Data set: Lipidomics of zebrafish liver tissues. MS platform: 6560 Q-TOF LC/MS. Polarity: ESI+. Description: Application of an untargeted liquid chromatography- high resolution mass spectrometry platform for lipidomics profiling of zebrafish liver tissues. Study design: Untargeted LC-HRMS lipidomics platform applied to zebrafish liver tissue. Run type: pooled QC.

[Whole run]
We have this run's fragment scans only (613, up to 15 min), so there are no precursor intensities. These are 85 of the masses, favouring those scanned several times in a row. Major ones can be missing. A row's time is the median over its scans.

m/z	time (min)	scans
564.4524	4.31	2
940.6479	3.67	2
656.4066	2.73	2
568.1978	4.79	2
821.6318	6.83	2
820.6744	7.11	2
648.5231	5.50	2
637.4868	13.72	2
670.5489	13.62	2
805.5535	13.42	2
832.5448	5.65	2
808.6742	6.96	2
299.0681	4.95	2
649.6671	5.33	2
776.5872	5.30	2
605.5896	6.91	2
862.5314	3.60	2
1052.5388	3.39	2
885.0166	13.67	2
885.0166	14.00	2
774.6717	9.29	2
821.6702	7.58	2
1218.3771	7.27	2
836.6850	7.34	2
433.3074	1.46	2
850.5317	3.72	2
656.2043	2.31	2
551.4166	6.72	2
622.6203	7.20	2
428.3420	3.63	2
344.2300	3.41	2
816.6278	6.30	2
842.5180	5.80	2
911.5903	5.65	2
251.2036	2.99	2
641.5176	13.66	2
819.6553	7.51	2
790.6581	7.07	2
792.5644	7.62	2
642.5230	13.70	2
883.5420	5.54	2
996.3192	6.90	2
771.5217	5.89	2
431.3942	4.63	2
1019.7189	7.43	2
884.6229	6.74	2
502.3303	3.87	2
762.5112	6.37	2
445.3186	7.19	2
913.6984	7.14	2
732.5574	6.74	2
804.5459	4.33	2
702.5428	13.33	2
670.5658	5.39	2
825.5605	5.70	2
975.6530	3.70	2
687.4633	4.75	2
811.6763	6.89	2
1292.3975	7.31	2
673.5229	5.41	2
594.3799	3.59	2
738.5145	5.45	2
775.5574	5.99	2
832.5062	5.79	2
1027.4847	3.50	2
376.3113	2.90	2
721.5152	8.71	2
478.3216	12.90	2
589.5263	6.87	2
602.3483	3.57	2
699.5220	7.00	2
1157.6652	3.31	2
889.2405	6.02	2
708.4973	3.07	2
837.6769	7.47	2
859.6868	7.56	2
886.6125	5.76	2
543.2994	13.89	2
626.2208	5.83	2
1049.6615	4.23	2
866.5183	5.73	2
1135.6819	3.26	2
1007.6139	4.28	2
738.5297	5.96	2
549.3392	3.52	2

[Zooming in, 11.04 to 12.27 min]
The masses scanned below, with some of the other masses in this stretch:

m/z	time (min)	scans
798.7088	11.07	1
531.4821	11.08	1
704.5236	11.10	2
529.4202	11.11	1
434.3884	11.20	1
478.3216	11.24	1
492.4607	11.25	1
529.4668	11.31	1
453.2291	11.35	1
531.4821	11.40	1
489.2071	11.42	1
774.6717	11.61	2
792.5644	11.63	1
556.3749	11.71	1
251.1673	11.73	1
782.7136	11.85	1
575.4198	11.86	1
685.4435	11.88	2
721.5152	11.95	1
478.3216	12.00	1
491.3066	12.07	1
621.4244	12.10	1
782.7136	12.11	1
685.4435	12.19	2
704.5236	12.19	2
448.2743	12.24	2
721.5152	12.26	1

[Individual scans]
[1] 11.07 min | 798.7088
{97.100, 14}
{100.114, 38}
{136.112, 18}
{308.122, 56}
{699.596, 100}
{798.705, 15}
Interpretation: By mass alone: 136.112 C9H14N+, 97.100 C7H13+. No formula scored well. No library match.

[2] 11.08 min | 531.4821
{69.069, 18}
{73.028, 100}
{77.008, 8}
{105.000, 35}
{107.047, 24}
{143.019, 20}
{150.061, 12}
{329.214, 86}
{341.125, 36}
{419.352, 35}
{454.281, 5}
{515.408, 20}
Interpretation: By mass alone: 73.028 C3H5O2+, 69.069 C5H9+. No formula scored well. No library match.

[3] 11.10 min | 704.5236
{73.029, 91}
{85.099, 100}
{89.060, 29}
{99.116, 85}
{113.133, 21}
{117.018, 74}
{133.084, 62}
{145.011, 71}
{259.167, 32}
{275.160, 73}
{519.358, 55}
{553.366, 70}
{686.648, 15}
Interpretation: By mass alone: 113.133 C8H17+, 89.060 C4H9O2+, 73.029 C3H5O2+. Possible markers: 89.060 (polyethylene glycol unit). No formula scored well. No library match.

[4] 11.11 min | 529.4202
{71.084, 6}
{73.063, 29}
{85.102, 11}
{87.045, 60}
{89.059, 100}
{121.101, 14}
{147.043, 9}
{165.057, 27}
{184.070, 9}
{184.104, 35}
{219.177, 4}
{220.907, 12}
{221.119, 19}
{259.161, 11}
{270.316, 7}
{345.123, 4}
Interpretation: Best ion formula, uncertain: C26H58NO9+. The selected precursor is its M+1 isotope peak.

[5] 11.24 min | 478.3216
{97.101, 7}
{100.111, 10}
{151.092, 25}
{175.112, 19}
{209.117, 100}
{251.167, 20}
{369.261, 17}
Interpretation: By mass alone: 100.111 C6H14N+, 97.101 C7H13+. No formula scored well. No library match.

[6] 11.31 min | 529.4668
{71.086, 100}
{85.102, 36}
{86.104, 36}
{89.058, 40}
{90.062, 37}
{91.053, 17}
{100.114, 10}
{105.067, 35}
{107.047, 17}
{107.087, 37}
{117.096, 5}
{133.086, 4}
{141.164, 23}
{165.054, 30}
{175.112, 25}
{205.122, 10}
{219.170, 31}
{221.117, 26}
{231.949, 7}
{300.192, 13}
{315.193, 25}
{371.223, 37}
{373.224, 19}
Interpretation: By mass alone: 141.164 C10H21+, 85.102 C6H13+, 71.086 C5H11+. No formula scored well. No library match.

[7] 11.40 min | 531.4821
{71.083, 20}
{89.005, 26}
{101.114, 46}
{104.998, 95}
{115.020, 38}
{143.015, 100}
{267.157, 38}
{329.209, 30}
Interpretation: Best ion formula, uncertain: C35H63O3+. Another ion of the same compound would help confirm this. Much of the strong signal is not assigned to this ion.

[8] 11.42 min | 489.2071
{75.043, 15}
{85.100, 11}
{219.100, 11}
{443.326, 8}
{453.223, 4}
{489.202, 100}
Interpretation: By mass alone: 85.100 C6H13+, 75.043 C3H7O2+. No formula scored well. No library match.

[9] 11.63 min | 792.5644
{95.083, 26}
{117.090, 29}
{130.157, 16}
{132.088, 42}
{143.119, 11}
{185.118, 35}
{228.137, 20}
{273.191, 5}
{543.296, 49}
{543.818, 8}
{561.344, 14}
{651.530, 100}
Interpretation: Fragments are those of a phosphatidylethanolamine. Mass fits PE 40:6, C45H78NO8P, as [M+H]+.
Assigned peaks: m/z 117.090 C6H13O2+; m/z 185.118 C10H17O3+; m/z 543.296 C27H46NO8P+•

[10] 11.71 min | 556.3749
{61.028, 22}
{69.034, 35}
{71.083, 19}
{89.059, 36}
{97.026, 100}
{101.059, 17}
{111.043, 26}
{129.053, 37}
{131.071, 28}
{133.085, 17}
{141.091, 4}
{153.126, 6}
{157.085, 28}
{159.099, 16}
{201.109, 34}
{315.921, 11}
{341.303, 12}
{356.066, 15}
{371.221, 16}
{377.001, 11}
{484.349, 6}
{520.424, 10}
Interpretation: Best ion formula, uncertain: C26H54NO11+. Much of the strong signal is not assigned to this ion.

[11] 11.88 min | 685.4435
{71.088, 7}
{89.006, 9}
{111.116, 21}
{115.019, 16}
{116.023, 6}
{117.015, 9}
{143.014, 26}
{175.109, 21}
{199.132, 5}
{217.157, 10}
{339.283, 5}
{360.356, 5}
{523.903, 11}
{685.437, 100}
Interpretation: Best ion formula, uncertain: C42H63NaO4P+. Another ion of the same compound would help confirm this.

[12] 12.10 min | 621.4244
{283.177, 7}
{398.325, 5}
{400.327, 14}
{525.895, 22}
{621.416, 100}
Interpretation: Best ion formula, uncertain: C30H62NaO11+. Another ion of the same compound would help confirm this.

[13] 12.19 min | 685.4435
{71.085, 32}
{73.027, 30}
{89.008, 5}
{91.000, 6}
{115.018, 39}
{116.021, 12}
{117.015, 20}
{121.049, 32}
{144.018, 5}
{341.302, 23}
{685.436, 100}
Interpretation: Best ion formula, uncertain: C42H63NaO4P+. Another ion of the same compound would help confirm this.

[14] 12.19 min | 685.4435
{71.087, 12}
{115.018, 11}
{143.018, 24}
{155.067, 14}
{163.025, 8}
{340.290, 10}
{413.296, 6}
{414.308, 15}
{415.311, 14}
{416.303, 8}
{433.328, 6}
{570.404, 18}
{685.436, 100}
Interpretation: Best ion formula, uncertain: C42H63NaO4P+. Another ion of the same compound would help confirm this.

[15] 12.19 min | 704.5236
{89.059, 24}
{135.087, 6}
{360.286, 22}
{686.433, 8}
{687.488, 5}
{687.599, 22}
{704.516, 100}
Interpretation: Mass differences fit NH3 to 687.488. By mass alone: 89.059 C4H9O2+. Possible markers: 89.059 (polyethylene glycol unit). No formula scored well. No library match.

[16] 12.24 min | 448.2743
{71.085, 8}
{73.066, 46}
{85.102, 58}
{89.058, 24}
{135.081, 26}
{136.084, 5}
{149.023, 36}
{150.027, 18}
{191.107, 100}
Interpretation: By mass alone: 135.081 C9H11O+, 73.066 C4H9O+, 71.085 C5H11+. No formula scored well. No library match.

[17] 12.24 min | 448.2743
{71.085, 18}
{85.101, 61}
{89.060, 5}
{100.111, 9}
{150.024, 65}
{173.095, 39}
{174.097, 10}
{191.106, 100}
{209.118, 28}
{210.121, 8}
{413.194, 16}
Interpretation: By mass alone: 100.111 C6H14N+, 89.060 C4H9O2+, 85.101 C6H13+, 71.085 C5H11+. No formula scored well. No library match.

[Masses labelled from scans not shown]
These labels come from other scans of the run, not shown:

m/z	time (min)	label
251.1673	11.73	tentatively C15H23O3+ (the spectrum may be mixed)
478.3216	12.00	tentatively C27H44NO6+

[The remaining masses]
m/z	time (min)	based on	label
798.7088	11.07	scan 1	unassigned
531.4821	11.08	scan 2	unassigned
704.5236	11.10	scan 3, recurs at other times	unassigned (perhaps background, or a peak's tail)
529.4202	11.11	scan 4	perhaps an isotope peak of C26H58NO9+
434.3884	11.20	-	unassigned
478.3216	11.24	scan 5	unassigned
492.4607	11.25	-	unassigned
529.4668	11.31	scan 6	unassigned
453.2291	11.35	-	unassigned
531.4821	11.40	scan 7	tentatively C35H63O3+ (the spectrum may be mixed)
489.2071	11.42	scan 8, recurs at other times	unassigned (perhaps background, or a peak's tail)
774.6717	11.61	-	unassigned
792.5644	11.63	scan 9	PE 40:6, C45H78NO8P [M+H]+
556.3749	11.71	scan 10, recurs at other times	tentatively C26H54NO11+ (the spectrum may be mixed) (perhaps background, or a peak's tail)
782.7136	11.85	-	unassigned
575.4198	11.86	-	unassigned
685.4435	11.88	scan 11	tentatively C42H63NaO4P+
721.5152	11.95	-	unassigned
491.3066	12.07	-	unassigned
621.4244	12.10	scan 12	tentatively C30H62NaO11+
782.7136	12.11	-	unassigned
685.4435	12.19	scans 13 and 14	tentatively C42H63NaO4P+
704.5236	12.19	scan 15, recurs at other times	unassigned (perhaps background, or a peak's tail)
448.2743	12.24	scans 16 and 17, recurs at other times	unassigned (perhaps background, or a peak's tail)
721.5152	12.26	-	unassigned